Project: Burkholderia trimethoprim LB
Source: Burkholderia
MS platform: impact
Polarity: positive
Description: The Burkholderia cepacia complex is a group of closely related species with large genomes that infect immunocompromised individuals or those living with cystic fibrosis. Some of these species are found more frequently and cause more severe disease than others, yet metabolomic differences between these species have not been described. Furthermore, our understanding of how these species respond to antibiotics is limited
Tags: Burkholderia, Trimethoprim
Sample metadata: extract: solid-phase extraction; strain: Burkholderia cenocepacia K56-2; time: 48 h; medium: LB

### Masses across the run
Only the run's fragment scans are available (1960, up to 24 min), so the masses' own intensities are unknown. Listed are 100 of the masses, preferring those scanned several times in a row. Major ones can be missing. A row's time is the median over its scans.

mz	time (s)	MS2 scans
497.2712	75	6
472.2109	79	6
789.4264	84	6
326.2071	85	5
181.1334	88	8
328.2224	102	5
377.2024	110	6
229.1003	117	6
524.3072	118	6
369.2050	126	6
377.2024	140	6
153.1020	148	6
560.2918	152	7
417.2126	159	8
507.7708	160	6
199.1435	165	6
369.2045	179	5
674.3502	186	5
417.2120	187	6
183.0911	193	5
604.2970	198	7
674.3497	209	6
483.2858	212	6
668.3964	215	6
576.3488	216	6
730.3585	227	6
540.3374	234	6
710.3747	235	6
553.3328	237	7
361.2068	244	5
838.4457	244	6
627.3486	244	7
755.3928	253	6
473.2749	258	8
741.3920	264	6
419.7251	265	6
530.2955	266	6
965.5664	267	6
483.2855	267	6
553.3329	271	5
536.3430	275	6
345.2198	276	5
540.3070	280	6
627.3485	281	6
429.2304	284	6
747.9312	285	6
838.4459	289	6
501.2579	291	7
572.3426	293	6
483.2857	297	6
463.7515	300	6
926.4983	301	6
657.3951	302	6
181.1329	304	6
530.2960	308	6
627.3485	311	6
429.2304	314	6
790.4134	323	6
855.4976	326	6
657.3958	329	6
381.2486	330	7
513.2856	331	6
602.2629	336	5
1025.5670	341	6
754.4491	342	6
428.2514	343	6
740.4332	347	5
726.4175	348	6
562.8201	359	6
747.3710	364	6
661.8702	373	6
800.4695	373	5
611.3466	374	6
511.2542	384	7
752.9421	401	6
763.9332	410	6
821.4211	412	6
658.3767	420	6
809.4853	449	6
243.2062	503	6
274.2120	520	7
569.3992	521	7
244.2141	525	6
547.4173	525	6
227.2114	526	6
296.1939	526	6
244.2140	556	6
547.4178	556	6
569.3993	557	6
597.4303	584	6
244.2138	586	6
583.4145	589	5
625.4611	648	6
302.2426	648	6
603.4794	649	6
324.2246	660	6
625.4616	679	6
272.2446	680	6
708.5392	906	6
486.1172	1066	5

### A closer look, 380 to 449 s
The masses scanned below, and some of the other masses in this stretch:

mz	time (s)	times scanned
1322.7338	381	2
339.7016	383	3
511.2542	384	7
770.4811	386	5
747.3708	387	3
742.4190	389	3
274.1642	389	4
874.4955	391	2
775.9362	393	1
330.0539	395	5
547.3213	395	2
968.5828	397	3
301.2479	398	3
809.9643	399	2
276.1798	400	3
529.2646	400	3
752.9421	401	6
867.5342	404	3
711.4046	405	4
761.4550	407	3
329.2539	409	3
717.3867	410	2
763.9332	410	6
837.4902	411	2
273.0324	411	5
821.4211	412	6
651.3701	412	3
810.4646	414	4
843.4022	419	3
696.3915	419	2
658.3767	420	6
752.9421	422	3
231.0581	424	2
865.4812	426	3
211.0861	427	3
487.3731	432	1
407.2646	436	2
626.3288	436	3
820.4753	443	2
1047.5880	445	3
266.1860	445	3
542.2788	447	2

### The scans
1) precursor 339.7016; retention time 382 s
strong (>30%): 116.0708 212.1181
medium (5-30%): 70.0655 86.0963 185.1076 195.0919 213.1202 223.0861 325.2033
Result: Low-mass fragments fit 116.0708 C5H10NO2+, 86.0963 C5H12N+, 70.0655 C4H8N+. Often a marker: 70.0655 (proline immonium); isomers are possible.

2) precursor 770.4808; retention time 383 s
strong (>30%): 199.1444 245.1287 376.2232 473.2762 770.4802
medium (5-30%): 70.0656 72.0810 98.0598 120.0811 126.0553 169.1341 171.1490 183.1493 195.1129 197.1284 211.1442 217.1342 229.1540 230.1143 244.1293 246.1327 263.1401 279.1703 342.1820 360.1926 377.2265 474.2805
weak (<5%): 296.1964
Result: Ion C40H64N7O8+, likely [M+H]+ of C40H63N7O8; structure open. Estimated probability 0.72.
Peak formulas, by exact mass:
- m/z 770.4802 C40H64N7O8+ precursor
- m/z 473.2762 C25H37N4O5+
- m/z 342.1820 C19H24N3O3+
- m/z 296.1964 C15H26N3O3+
- m/z 279.1703 C15H23N2O3+
- m/z 263.1401 C14H19N2O3+
- m/z 245.1287 C14H17N2O2+
- m/z 229.1540 C11H21N2O3+
- m/z 217.1342 C13H17N2O+
- m/z 211.1442 C11H19N2O2+
- m/z 199.1444 C10H19N2O2+
- m/z 197.1284 C10H17N2O2+
- m/z 195.1129 C10H15N2O2+
- m/z 183.1493 C10H19N2O+
- m/z 171.1490 C9H19N2O+
- m/z 169.1341 C9H17N2O+
- m/z 126.0553 C6H8NO2+
- m/z 120.0811 C8H10N+
- m/z 98.0598 C5H8NO+
- m/z 72.0810 C4H10N+
- m/z 70.0656 C4H8N+
Candidates for C40H63N7O8 [M+H]+, with the chance of each:
- 0.14 CC(C)CC(NC(=O)C(Cc1ccccc1)NC(=O)C1CCCN1C(=O)C1CCCN1C(=O)C(NC(=O)C(NC(=O)C(N)C(C)C)C(C)C)C(C)C)C(=O)O (in silico)
- 0.86 something else

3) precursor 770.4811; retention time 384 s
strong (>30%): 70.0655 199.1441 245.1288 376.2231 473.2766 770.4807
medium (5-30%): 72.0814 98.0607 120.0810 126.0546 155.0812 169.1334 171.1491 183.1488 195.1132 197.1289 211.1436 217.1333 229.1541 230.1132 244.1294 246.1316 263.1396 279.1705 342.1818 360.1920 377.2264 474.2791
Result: Ion C40H64N7O8+, likely [M+H]+ of C40H63N7O8; structure open. Estimated probability 0.72.
Peak formulas, by exact mass:
- m/z 770.4807 C40H64N7O8+ precursor
- m/z 473.2766 C25H37N4O5+
- m/z 342.1818 C19H24N3O3+
- m/z 279.1705 C15H23N2O3+
- m/z 263.1396 C14H19N2O3+
- m/z 245.1288 C14H17N2O2+
- m/z 230.1132 C9H16N3O4+
- m/z 229.1541 C11H21N2O3+
- m/z 217.1333 C13H17N2O+
- m/z 211.1436 C11H19N2O2+
- m/z 199.1441 C10H19N2O2+
- m/z 197.1289 C10H17N2O2+
- m/z 195.1132 C10H15N2O2+
- m/z 183.1488 C10H19N2O+
- m/z 171.1491 C9H19N2O+
- m/z 169.1334 C9H17N2O+
- m/z 155.0812 C7H11N2O2+
- m/z 126.0546 C6H8NO2+
- m/z 120.0810 C8H10N+
- m/z 98.0607 C5H8NO+
- m/z 72.0814 C4H10N+
- m/z 70.0655 C4H8N+
Candidates for C40H63N7O8 [M+H]+, with the chance of each:
- 0.14 CC(C)CC(NC(=O)C(Cc1ccccc1)NC(=O)C1CCCN1C(=O)C1CCCN1C(=O)C(NC(=O)C(NC(=O)C(N)C(C)C)C(C)C)C(C)C)C(=O)O (in silico)
- 0.86 something else

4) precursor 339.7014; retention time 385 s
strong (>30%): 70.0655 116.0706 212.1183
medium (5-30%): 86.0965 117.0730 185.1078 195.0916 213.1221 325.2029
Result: Low-mass fragments fit 116.0706 C5H10NO2+, 86.0965 C5H12N+, 70.0655 C4H8N+. Often a marker: 70.0655 (proline immonium); isomers are possible.

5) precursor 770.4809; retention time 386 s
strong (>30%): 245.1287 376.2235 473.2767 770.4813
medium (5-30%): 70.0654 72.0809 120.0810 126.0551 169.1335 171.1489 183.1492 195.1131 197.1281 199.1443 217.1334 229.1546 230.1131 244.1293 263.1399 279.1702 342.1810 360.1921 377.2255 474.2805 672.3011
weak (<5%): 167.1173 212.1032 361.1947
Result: Ion C40H64N7O8+, likely [M+H]+ of C40H63N7O8; structure open. Estimated probability 0.72.
Peak formulas, by exact mass:
- m/z 770.4813 C40H64N7O8+ precursor
- m/z 473.2767 C25H37N4O5+
- m/z 342.1810 C19H24N3O3+
- m/z 279.1702 C15H23N2O3+
- m/z 263.1399 C14H19N2O3+
- m/z 245.1287 C14H17N2O2+
- m/z 230.1131 C9H16N3O4+
- m/z 229.1546 C11H21N2O3+
- m/z 217.1334 C13H17N2O+
- m/z 212.1032 C9H14N3O3+
- m/z 199.1443 C10H19N2O2+
- m/z 197.1281 C10H17N2O2+
- m/z 195.1131 C10H15N2O2+
- m/z 183.1492 C10H19N2O+
- m/z 171.1489 C9H19N2O+
- m/z 169.1335 C9H17N2O+
- m/z 167.1173 C9H15N2O+
- m/z 126.0551 C6H8NO2+
- m/z 120.0810 C8H10N+
- m/z 72.0809 C4H10N+
- m/z 70.0654 C4H8N+
Candidates for C40H63N7O8 [M+H]+, with the chance of each:
- 0.14 CC(C)CC(NC(=O)C(Cc1ccccc1)NC(=O)C1CCCN1C(=O)C1CCCN1C(=O)C(NC(=O)C(NC(=O)C(N)C(C)C)C(C)C)C(C)C)C(=O)O (in silico)
- 0.86 something else

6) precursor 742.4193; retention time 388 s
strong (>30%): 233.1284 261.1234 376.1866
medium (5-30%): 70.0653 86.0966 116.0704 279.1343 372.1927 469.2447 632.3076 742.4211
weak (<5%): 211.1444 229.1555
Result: Low-mass fragments fit 116.0704 C5H10NO2+, 86.0966 C5H12N+, 70.0653 C4H8N+. Often a marker: 70.0653 (proline immonium); isomers are possible.

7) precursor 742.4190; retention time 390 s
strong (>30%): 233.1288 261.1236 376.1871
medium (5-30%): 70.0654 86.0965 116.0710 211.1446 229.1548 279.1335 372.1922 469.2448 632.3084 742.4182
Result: Low-mass fragments fit 116.0710 C5H10NO2+, 86.0965 C5H12N+, 70.0654 C4H8N+. Often a marker: 70.0654 (proline immonium); isomers are possible.

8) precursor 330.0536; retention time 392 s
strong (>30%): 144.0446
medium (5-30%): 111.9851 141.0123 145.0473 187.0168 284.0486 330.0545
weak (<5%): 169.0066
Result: Likely Indolokine A3, O=C(O)CNC(=O)c1csc(C(=O)c2c[nH]c3ccccc23)n1 (C15H11N3O4S, [M+H]+). Estimated probability 0.79.
Peak formulas, by exact mass:
- m/z 330.0545 C15H12N3O4S+ precursor
- m/z 284.0486 C14H10N3O2S+ (loss of CH2O2)
- m/z 169.0066 C6H5N2O2S+
- m/z 144.0446 C9H6NO+
- m/z 141.0123 C5H5N2OS+
- m/z 111.9851 C4H2NOS+
Candidates for C15H11N3O4S [M+H]+, with the chance of each:
- 0.79 Indolokine A3, O=C(O)CNC(=O)c1csc(C(=O)c2c[nH]c3ccccc23)n1
- 0.21 something else

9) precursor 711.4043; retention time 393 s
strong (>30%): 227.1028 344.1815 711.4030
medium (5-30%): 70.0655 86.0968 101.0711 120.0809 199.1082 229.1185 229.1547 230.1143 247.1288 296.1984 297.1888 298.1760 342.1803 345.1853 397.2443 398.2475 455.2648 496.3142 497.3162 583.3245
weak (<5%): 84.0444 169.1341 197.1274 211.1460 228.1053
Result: Low-mass fragments fit 120.0809 C8H10N+, 101.0711 C4H9N2O+, 86.0968 C5H12N+, 70.0655 C4H8N+. Often a marker: 86.0968 (leucine or isoleucine immonium), 70.0655 (proline immonium); isomers are possible.

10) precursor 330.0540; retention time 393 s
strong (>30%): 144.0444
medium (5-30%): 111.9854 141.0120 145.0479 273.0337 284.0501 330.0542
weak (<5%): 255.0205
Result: Likely Indolokine A3, O=C(O)CNC(=O)c1csc(C(=O)c2c[nH]c3ccccc23)n1 (C15H11N3O4S, [M+H]+). Estimated probability 0.79. Likely class: Carboxylic acids and derivatives.
Peak formulas, by exact mass:
- m/z 330.0542 C15H12N3O4S+ precursor
- m/z 284.0501 C14H10N3O2S+ (loss of CH2O2)
- m/z 273.0337 C13H9N2O3S+ (loss of C2H3NO)
- m/z 144.0444 C9H6NO+
- m/z 141.0120 C5H5N2OS+
- m/z 111.9854 C4H2NOS+
Candidates for C15H11N3O4S [M+H]+, with the chance of each:
- 0.79 Indolokine A3, O=C(O)CNC(=O)c1csc(C(=O)c2c[nH]c3ccccc23)n1
- 0.21 something else

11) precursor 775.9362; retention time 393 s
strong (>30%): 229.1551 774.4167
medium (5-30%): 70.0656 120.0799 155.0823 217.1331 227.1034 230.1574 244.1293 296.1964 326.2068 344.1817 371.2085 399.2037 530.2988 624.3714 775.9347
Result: Low-mass fragments fit 120.0799 C8H10N+, 70.0656 C4H8N+.

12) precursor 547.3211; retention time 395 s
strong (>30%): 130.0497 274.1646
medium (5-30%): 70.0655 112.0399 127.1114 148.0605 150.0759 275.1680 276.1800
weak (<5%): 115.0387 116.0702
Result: Ion formula probably C26H47N2O10+. Estimated probability 0.83.
Peak formulas, by exact mass:
- m/z 276.1800 C13H26NO5+
- m/z 274.1646 C13H24NO5+
- m/z 150.0759 C5H12NO4+
- m/z 148.0605 C5H10NO4+
- m/z 130.0497 C5H8NO3+
- m/z 127.1114 C8H15O+
- m/z 115.0387 C5H7O3+
- m/z 112.0399 C5H6NO2+
- m/z 70.0655 C4H8N+

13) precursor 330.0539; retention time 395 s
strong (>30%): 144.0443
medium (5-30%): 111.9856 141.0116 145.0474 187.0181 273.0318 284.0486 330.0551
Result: Likely Indolokine A3, O=C(O)CNC(=O)c1csc(C(=O)c2c[nH]c3ccccc23)n1 (C15H11N3O4S, [M+H]+). Estimated probability 0.79.
Peak formulas, by exact mass:
- m/z 330.0551 C15H12N3O4S+ precursor
- m/z 284.0486 C14H10N3O2S+ (loss of CH2O2)
- m/z 273.0318 C13H9N2O3S+ (loss of C2H3NO)
- m/z 144.0443 C9H6NO+
- m/z 141.0116 C5H5N2OS+
- m/z 111.9856 C4H2NOS+
Candidates for C15H11N3O4S [M+H]+, with the chance of each:
- 0.79 Indolokine A3, O=C(O)CNC(=O)c1csc(C(=O)c2c[nH]c3ccccc23)n1
- 0.21 something else

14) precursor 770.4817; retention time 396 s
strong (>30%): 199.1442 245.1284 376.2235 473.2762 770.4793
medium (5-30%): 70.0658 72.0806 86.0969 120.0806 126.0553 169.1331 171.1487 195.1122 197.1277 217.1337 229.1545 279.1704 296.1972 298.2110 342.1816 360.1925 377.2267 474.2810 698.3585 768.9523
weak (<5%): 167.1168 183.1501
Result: Ion C40H64N7O8+, likely [M+H]+ of C40H63N7O8; structure open. Estimated probability 0.73.
Peak formulas, by exact mass:
- m/z 770.4793 C40H64N7O8+ precursor
- m/z 473.2762 C25H37N4O5+
- m/z 342.1816 C19H24N3O3+
- m/z 296.1972 C15H26N3O3+
- m/z 279.1704 C15H23N2O3+
- m/z 245.1284 C14H17N2O2+
- m/z 229.1545 C11H21N2O3+
- m/z 217.1337 C13H17N2O+
- m/z 199.1442 C10H19N2O2+
- m/z 197.1277 C10H17N2O2+
- m/z 195.1122 C10H15N2O2+
- m/z 183.1501 C10H19N2O+
- m/z 171.1487 C9H19N2O+
- m/z 169.1331 C9H17N2O+
- m/z 126.0553 C6H8NO2+
- m/z 120.0806 C8H10N+
- m/z 86.0969 C5H12N+
- m/z 72.0806 C4H10N+
- m/z 70.0658 C4H8N+
Candidates for C40H63N7O8 [M+H]+, with the chance of each:
- 0.14 CC(C)CC(NC(=O)C(Cc1ccccc1)NC(=O)C1CCCN1C(=O)C1CCCN1C(=O)C(NC(=O)C(NC(=O)C(N)C(C)C)C(C)C)C(C)C)C(=O)O (in silico)
- 0.86 something else

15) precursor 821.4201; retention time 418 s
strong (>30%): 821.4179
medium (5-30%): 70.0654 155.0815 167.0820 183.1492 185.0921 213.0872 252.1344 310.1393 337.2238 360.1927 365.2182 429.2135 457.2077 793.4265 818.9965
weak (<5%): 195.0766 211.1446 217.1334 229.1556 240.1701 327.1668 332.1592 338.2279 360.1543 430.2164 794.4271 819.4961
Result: Ion C41H57N8O10+, likely [M+H]+ of C41H56N8O10; structure open. Estimated probability 0.90. Likely class: Carboxylic acids and derivatives.
Peak formulas, by exact mass:
- m/z 821.4179 C41H57N8O10+ precursor
- m/z 793.4265 C40H57N8O9+ (loss of CO)
- m/z 360.1543 C18H22N3O5+
- m/z 252.1344 C12H18N3O3+
- m/z 240.1701 C12H22N3O2+
- m/z 229.1556 C11H21N2O3+
- m/z 217.1334 C13H17N2O+
- m/z 211.1446 C11H19N2O2+
- m/z 195.0766 C9H11N2O3+
- m/z 185.0921 C8H13N2O3+
- m/z 183.1492 C10H19N2O+
- m/z 167.0820 C8H11N2O2+
- m/z 155.0815 C7H11N2O2+
- m/z 70.0654 C4H8N+

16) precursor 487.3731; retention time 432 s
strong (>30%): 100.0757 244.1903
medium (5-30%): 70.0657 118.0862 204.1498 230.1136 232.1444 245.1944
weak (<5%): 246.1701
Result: Ion formula C26H51N2O6+; adduct and structure open. Estimated probability 0.99.
Peak formulas, by exact mass:
- m/z 246.1701 C12H24NO4+
- m/z 244.1903 C13H26NO3+
- m/z 232.1444 C15H20O2+•
- m/z 204.1498 C14H20O+•
- m/z 118.0862 C5H12NO2+
- m/z 100.0757 C5H10NO+
- m/z 70.0657 C4H8N+

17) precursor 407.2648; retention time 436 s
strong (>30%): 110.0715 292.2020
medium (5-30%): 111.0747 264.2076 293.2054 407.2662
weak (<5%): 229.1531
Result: Ion C21H35N4O4+, likely [M+H]+ of C21H34N4O4; structure open. Estimated probability 1.00. Likely class: Carboxylic acids and derivatives.
Peak formulas, by exact mass:
- m/z 407.2662 C21H35N4O4+ precursor
- m/z 292.2020 C16H26N3O2+
- m/z 264.2076 C15H26N3O+
- m/z 110.0715 C5H8N3+
Candidates for C21H34N4O4 [M+H]+, with the chance of each:
- 0.22 CCCCCCCCCC(=O)NC(Cc1cnc[nH]1)C(=O)N1CCCC1C(=O)O (in silico)
- 0.78 something else

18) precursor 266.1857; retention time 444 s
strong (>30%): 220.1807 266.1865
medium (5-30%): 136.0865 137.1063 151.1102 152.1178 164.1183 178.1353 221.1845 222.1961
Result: Ion C14H24N3O2+, likely [M+H]+ of C14H23N3O2; structure open. Estimated probability 0.99. Likely class: Carboxylic acids and derivatives.
Peak formulas, by exact mass:
- m/z 266.1865 C14H24N3O2+ precursor
- m/z 222.1961 C13H24N3+ (loss of CO2)
- m/z 220.1807 C13H22N3+ (loss of CH2O2)
- m/z 178.1353 C12H18O+•
- m/z 164.1183 C9H14N3+
- m/z 152.1178 C8H14N3+
- m/z 151.1102 C8H13N3+•
- m/z 136.0865 C7H10N3+

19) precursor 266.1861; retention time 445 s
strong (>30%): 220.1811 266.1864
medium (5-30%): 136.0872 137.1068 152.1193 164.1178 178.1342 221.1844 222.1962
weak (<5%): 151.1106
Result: Ion C14H24N3O2+, likely [M+H]+ of C14H23N3O2; structure open. Estimated probability 0.99.
Peak formulas, by exact mass:
- m/z 266.1864 C14H24N3O2+ precursor
- m/z 222.1962 C13H24N3+ (loss of CO2)
- m/z 220.1811 C13H22N3+ (loss of CH2O2)
- m/z 178.1342 C10H16N3+ (loss of C4H8O2)
- m/z 164.1178 C9H14N3+
- m/z 151.1106 C8H13N3+•
- m/z 137.1068 C8H13N2+
- m/z 136.0872 C7H10N3+

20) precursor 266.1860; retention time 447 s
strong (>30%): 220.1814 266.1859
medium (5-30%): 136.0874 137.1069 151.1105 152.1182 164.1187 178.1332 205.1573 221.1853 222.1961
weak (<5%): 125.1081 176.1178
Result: Ion C14H24N3O2+, likely [M+H]+ of C14H23N3O2; structure open. Estimated probability 0.99. Likely class: Carboxylic acids and derivatives.
Peak formulas, by exact mass:
- m/z 266.1859 C14H24N3O2+ precursor
- m/z 222.1961 C13H24N3+ (loss of CO2)
- m/z 220.1814 C13H22N3+ (loss of CH2O2)
- m/z 205.1573 C12H19N3+•
- m/z 178.1332 C10H16N3+ (loss of C4H8O2)
- m/z 176.1178 C10H14N3+ (loss of C4H10O2)
- m/z 164.1187 C9H14N3+
- m/z 152.1182 C8H14N3+
- m/z 151.1105 C8H13N3+•
- m/z 137.1069 C8H13N2+
- m/z 136.0874 C7H10N3+
- m/z 125.1081 C7H13N2+

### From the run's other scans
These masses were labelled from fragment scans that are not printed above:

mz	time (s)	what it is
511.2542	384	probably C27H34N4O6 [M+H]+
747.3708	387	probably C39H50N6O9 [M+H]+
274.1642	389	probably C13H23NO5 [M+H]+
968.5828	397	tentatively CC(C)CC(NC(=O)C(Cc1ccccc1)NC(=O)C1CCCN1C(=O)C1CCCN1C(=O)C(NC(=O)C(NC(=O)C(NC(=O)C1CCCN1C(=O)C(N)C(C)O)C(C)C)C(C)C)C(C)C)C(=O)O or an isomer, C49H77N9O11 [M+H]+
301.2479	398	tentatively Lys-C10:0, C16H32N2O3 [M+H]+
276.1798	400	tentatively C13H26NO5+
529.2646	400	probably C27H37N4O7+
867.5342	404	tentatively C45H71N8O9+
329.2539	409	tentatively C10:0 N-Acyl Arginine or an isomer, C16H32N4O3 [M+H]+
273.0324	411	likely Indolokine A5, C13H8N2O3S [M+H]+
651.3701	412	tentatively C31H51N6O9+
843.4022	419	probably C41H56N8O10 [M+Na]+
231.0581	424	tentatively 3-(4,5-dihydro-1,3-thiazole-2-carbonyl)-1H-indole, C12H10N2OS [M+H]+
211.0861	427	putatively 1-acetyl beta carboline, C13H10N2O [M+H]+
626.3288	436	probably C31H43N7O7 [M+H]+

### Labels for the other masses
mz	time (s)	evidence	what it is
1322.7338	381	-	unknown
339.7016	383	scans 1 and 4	unknown
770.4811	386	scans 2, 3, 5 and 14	probably C40H63N7O8 [M+H]+
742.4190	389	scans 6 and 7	unknown
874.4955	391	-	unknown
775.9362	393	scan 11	unknown
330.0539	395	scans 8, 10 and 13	likely Indolokine A3, C15H11N3O4S [M+H]+
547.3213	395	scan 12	tentatively C26H47N2O10+
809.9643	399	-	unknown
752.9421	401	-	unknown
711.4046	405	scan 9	unknown
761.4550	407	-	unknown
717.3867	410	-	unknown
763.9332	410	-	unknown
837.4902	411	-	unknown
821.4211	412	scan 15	probably C41H56N8O10 [M+H]+
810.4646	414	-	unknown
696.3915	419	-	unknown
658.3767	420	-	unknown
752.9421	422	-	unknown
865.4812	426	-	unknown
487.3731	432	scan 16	C26H51N2O6+
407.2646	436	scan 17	probably C21H34N4O4 [M+H]+
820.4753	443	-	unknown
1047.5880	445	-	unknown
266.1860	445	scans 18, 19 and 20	probably C14H23N3O2 [M+H]+
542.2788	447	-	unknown